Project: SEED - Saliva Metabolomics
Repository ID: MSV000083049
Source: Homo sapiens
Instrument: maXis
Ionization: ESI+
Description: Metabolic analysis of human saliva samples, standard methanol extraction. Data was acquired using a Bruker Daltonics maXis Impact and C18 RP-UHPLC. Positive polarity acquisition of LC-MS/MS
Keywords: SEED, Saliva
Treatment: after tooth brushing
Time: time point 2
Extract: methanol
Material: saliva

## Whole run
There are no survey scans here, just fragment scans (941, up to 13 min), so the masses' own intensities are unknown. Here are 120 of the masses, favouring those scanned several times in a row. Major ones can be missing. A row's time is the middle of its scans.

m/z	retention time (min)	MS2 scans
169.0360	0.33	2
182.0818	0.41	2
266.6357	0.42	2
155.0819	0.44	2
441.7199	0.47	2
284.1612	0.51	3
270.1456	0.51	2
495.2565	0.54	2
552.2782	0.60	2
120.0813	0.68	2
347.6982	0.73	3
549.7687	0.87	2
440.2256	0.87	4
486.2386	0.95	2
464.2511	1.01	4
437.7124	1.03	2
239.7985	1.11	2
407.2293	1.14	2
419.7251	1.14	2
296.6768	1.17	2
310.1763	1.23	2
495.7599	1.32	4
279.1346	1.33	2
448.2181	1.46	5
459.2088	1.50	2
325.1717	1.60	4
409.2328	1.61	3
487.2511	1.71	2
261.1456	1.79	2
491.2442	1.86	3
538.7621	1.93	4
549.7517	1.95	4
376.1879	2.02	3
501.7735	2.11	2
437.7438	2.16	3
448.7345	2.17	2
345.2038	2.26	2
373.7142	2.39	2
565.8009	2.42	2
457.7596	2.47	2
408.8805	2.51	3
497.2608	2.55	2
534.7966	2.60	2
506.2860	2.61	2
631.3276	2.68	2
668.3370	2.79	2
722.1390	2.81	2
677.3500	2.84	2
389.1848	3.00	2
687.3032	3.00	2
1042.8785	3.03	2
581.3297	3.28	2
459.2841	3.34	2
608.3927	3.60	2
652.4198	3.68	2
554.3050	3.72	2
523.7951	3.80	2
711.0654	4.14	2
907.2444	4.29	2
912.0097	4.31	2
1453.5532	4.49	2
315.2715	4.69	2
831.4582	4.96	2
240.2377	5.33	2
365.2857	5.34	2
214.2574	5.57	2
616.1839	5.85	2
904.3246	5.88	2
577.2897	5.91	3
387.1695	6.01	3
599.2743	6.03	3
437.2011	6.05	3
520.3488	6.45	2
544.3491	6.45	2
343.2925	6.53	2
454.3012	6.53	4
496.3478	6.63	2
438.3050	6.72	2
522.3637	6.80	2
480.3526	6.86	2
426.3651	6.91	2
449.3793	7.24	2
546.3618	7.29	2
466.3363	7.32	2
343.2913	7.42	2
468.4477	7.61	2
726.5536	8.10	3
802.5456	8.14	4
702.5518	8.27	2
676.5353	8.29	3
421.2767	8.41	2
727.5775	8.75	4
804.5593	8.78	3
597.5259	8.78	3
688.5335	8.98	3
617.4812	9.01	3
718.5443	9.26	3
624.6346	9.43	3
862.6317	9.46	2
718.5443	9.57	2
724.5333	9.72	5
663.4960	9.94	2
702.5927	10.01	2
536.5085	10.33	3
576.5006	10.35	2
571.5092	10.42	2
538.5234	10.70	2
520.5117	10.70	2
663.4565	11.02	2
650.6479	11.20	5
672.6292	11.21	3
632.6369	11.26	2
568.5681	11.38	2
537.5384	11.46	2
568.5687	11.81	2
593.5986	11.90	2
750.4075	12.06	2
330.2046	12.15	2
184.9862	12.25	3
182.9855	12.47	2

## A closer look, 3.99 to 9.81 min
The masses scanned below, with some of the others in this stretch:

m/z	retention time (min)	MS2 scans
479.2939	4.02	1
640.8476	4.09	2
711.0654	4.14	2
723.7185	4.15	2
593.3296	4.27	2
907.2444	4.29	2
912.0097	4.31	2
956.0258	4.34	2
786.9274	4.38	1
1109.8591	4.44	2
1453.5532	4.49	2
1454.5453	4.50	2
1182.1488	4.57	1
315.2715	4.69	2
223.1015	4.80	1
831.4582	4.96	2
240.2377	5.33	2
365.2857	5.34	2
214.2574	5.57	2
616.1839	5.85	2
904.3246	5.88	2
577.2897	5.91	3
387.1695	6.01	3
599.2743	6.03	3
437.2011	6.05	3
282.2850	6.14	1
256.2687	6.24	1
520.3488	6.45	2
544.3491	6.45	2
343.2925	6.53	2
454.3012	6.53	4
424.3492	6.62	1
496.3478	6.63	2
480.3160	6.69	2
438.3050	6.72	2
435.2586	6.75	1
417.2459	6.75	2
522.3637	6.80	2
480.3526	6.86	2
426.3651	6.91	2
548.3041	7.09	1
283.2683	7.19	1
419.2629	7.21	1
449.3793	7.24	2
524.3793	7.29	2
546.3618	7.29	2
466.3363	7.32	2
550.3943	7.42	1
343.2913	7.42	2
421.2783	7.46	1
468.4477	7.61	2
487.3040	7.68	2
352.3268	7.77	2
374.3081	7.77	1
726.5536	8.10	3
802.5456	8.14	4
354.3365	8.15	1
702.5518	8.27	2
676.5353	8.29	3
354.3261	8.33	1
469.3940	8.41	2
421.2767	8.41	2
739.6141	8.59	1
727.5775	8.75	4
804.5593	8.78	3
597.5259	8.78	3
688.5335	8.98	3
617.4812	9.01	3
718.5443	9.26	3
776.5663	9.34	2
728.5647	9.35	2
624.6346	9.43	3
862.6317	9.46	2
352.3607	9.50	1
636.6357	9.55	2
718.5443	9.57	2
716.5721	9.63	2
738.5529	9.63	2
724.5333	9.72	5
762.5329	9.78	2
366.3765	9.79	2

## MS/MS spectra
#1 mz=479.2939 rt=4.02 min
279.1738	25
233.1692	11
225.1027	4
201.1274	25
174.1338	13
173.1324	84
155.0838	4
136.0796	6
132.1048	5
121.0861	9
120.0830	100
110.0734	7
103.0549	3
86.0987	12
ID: Likely formula C24H38N4O6 ([M+H]+, ion C24H39N4O6+).

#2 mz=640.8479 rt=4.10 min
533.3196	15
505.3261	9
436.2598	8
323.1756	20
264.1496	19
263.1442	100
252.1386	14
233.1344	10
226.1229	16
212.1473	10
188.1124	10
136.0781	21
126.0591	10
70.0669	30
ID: No formula scored well. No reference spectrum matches.

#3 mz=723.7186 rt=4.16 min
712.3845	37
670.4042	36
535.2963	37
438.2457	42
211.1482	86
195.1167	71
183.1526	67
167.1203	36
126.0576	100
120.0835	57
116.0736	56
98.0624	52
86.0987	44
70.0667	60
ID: By mass alone: 167.1203 C9H15N2O+, 70.0667 C4H8N+. Possible markers: 70.0667 (proline immonium). No formula scored well. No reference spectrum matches.

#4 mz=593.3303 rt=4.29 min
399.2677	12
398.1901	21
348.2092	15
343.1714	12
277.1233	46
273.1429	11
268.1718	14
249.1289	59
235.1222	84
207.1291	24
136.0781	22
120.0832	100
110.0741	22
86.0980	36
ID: By mass alone: 86.0980 C5H12N+. Possible markers: 86.0980 (leucine or isoleucine immonium). No formula scored well. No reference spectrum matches.

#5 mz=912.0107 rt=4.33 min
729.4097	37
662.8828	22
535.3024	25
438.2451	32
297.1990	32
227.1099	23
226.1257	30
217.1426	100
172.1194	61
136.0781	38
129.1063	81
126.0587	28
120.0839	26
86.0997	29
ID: By mass alone: 172.1194 C6H14N5O+. No formula scored well. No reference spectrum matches.

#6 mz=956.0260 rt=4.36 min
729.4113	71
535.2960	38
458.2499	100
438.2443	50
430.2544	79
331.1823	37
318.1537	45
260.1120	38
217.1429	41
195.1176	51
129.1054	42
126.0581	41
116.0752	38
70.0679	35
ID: No formula scored well. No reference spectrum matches.

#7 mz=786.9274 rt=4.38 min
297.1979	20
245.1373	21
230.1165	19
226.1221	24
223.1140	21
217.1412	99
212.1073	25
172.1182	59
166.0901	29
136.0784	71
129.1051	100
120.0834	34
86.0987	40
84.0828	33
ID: No formula scored well. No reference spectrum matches.

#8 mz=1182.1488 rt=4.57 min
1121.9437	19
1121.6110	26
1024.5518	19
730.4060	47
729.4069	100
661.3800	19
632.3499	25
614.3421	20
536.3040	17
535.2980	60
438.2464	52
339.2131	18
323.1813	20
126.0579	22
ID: No formula scored well. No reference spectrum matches.

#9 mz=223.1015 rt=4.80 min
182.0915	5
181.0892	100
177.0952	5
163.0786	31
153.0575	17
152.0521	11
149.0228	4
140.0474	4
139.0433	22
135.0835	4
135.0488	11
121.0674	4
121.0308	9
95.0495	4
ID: Tentative formulas, best first: C9H19O4S+ 0.58. The first would be C9H18O4S as [M+H]+. If C9H19O4S+: assigned ions: 181.0892 C7H17O3S+, 177.0952 C8H17O2S+, 163.0786 C7H15O2S+, 139.0433 C4H11O3S+, 135.0488 C5H11O2S+. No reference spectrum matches.

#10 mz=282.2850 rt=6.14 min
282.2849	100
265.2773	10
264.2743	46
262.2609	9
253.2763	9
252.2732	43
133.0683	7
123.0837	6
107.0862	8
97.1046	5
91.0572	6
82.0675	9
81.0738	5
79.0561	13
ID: Neutral losses: H2O to 264.2743, CH2O to 252.2732. No formula scored well. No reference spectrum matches.

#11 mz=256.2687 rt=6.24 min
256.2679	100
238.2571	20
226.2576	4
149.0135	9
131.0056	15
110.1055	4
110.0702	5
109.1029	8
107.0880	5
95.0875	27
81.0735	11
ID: Neutral losses: H2O to 238.2571, CH2O to 226.2576. No formula scored well. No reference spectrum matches.

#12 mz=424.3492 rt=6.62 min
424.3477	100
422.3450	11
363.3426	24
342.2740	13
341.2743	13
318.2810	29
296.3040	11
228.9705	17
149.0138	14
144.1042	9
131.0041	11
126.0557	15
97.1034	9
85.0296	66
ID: By mass alone: 85.0296 C4H5O2+. No formula scored well. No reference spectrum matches.

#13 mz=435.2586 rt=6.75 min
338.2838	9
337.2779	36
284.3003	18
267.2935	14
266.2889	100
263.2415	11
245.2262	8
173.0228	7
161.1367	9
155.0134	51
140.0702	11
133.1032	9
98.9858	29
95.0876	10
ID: By mass alone: 133.1032 C10H13+. No formula scored well. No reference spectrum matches.

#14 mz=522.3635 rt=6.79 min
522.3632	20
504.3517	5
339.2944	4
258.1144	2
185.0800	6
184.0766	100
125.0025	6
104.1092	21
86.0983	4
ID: The ion is C26H53NO7P+. Likely class: Glycerophospholipids.
Fragment ions:
  184.0766: C12H10NO+
  504.3517: C26H51NO6P+
  522.3632: precursor

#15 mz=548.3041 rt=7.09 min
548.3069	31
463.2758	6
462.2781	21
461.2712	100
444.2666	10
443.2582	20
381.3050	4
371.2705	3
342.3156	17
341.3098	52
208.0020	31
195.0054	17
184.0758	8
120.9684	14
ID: Tentatively the lipid LPS 18:0 (C24H48NO9P, [M+Na]+).
Fragment ions:
  120.9684: C2H2O4P+
  341.3098: C21H41O3+

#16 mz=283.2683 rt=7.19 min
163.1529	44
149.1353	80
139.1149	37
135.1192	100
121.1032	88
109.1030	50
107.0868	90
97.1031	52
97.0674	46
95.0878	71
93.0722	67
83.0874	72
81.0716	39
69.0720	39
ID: By mass alone: 81.0716 C6H9+. No formula scored well. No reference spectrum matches.

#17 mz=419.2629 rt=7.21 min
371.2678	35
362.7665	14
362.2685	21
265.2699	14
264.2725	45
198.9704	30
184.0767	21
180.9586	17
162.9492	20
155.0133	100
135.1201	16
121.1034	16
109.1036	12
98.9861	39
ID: No formula scored well. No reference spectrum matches.

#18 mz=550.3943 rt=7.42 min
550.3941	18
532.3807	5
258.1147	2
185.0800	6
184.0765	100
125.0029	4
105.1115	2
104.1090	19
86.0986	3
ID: Lipid LPC 20:1 (C28H56NO7P, [M+H]+); chains and positions are not fixed.
Fragment ions:
  184.0765: C12H10NO+
  532.3807: C28H55NO6P+
  550.3941: precursor

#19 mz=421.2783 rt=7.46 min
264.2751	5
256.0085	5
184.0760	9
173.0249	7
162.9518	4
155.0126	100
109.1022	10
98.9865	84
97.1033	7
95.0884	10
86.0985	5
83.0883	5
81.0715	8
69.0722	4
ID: By mass alone: 109.1022 C8H13+, 81.0715 C6H9+. No formula scored well. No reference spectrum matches.

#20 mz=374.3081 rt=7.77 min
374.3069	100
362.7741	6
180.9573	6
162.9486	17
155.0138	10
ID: Ion formula probably C22H41NNaO2+. This ion alone may not settle the call.

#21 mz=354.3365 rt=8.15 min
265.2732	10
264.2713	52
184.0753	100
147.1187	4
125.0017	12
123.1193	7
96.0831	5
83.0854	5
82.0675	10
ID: Tentative formulas, best first: C22H44NO2+ 0.34. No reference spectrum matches.

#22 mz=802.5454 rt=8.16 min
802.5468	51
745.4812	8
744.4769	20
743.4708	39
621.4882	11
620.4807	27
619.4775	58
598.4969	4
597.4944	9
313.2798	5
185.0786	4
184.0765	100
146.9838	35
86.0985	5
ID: The ion is C44H78NNaO8P+. Likely class: Glycerophospholipids.
Fragment ions:
  184.0765: C12H10NO+
  743.4708: C41H69NaO8P+
  802.5468: precursor

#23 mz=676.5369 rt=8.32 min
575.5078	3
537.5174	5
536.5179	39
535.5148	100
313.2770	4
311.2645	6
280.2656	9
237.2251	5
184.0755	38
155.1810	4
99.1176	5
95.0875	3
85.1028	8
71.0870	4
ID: The ion is C37H75NO7P+. Likely class: Glycerophospholipids.
Fragment ions:
  85.1028: C6H13+
  99.1176: C7H15+
  155.1810: C11H23+
  280.2656: C18H34NO+
  313.2770: C19H37O3+
  535.5148: C35H67O3+

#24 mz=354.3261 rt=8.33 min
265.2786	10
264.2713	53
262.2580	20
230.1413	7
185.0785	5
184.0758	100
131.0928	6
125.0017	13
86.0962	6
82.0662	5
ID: By mass alone: 86.0962 C5H12N+, 82.0662 C5H8N+. No formula scored well. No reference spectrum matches.

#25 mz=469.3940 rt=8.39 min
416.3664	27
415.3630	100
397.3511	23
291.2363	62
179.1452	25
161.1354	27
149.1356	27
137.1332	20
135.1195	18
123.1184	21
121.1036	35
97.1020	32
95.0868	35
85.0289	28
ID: Neutral losses: 3 H2O to 415.3630. By mass alone: 137.1332 C10H17+, 123.1184 C9H15+, 97.1020 C7H13+, 95.0868 C7H11+, 85.0289 C4H5O2+. No formula scored well. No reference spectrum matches.

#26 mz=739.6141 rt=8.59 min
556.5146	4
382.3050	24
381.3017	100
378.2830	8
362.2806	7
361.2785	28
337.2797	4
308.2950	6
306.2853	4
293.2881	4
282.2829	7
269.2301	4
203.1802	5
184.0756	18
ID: The ion is C42H84NaO8+.
Fragment ions:
  203.1802: C15H23+
  293.2881: C20H37O+
  361.2785: C23H37O3+

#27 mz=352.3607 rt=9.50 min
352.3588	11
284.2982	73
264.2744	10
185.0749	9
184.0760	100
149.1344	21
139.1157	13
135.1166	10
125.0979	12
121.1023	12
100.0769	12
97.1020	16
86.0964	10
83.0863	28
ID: Neutral losses: C5H8 to 284.2982. Tentative formulas, best first: C23H46NO+ 0.82. The first would be C23H45NO as [M+H]+. If C23H46NO+: peaks explained: 284.2982 C18H38NO+, 149.1344 C11H17+, 135.1166 C10H15+, 125.0979 C8H13O+, 121.1023 C9H13+, 100.0769 C5H10NO+, 97.1020 C7H13+, 86.0964 C5H12N+, 83.0863 C6H11+. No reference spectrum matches.

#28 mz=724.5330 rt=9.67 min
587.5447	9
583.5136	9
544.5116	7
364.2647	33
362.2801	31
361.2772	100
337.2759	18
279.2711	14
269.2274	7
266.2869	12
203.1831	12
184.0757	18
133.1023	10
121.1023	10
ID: The ion is C41H75NO7P+. Likely class: Glycerophospholipids.
Fragment ions:
  121.1023: C9H13+
  133.1023: C10H13+
  266.2869: C18H36N+
  269.2274: C20H29+
  279.2711: C19H35O+
  337.2759: C21H37O3+
  361.2772: C23H37O3+
  544.5116: C36H66NO2+
  583.5136: C39H67O3+
  587.5447: C39H71O3+

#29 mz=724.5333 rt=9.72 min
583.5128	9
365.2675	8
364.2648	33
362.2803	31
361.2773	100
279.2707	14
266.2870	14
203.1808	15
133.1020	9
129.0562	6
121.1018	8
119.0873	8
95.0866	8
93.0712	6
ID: The ion is C41H75NO7P+. Likely class: Glycerophospholipids.
Fragment ions:
  93.0712: C7H9+
  95.0866: C7H11+
  119.0873: C9H11+
  121.1018: C9H13+
  129.0562: C6H9O3+
  133.1020: C10H13+
  203.1808: C15H23+
  266.2870: C18H36N+
  279.2707: C19H35O+
  361.2773: C23H37O3+
  583.5128: C39H67O3+

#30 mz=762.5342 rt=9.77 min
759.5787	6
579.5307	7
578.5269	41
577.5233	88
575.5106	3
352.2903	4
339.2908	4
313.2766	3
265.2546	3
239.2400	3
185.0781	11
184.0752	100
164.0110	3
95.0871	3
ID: phosphatidylserine; PS 34:1; C40H76NO10P; [M+H]+. Sum composition; the individual chains are not resolved.
Fragment ions:
  577.5233: C37H69O4+

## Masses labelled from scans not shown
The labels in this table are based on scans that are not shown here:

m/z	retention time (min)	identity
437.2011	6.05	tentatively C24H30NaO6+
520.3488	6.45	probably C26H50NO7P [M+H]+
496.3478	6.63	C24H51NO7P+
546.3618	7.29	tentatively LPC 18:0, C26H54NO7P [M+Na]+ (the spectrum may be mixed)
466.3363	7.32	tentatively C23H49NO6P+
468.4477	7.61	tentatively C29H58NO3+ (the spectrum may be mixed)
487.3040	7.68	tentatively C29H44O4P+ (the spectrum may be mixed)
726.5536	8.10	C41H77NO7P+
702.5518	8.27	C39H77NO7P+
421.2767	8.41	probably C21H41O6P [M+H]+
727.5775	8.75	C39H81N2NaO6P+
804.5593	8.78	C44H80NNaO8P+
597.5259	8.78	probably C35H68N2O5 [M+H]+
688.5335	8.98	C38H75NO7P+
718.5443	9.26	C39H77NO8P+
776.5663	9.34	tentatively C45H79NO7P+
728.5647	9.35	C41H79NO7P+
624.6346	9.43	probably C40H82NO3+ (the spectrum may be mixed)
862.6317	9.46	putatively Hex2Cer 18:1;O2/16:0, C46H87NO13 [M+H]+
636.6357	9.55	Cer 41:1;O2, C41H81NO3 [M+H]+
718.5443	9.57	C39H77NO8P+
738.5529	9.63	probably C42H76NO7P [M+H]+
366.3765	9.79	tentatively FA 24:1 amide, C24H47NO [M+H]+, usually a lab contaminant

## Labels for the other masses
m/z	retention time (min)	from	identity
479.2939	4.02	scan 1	probably C24H38N4O6 [M+H]+
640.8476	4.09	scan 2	unlabelled
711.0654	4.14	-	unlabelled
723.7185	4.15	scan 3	unlabelled
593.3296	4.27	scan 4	unlabelled
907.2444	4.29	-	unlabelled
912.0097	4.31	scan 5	unlabelled
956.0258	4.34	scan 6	unlabelled
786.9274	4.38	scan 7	unlabelled
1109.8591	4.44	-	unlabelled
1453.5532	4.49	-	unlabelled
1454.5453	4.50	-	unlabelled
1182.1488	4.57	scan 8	unlabelled
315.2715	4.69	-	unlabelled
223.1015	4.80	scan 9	unlabelled
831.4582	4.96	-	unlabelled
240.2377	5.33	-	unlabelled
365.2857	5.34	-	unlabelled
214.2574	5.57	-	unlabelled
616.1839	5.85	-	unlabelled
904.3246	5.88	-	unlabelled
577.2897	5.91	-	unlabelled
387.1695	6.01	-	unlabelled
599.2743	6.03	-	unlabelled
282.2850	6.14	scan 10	unlabelled
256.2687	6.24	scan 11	unlabelled
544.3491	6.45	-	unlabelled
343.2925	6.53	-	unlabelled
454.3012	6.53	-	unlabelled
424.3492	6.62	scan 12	unlabelled
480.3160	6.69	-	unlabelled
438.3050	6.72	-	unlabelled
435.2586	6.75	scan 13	unlabelled
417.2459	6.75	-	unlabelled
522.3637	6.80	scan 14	C26H53NO7P+
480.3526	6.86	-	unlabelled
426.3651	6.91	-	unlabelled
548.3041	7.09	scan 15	tentatively LPS 18:0, C24H48NO9P [M+Na]+
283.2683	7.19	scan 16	unlabelled
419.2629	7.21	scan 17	unlabelled
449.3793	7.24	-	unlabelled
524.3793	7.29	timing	probably [M+H]+ of the molecule that gives 546.3618 (tentatively LPC 18:0)
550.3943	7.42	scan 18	LPC 20:1, C28H56NO7P [M+H]+
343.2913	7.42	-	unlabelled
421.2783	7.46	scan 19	unlabelled
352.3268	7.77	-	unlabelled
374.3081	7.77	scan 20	tentatively C22H41NNaO2+
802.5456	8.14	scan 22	C44H78NNaO8P+
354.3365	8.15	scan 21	unlabelled
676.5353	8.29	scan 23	C37H75NO7P+
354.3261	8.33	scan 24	unlabelled
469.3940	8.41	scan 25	unlabelled
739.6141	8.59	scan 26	C42H84NaO8+
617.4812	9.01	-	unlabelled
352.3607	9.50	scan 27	unlabelled
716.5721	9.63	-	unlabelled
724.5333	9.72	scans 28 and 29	C41H75NO7P+
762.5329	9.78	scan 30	PS 34:1, C40H76NO10P [M+H]+

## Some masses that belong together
- At 7.29 min, 2 masses probably come from one molecule, tentatively LPC 18:0 (C26H54NO7P): 546.3618 [M+Na]+ and 524.3793 [M+H]+.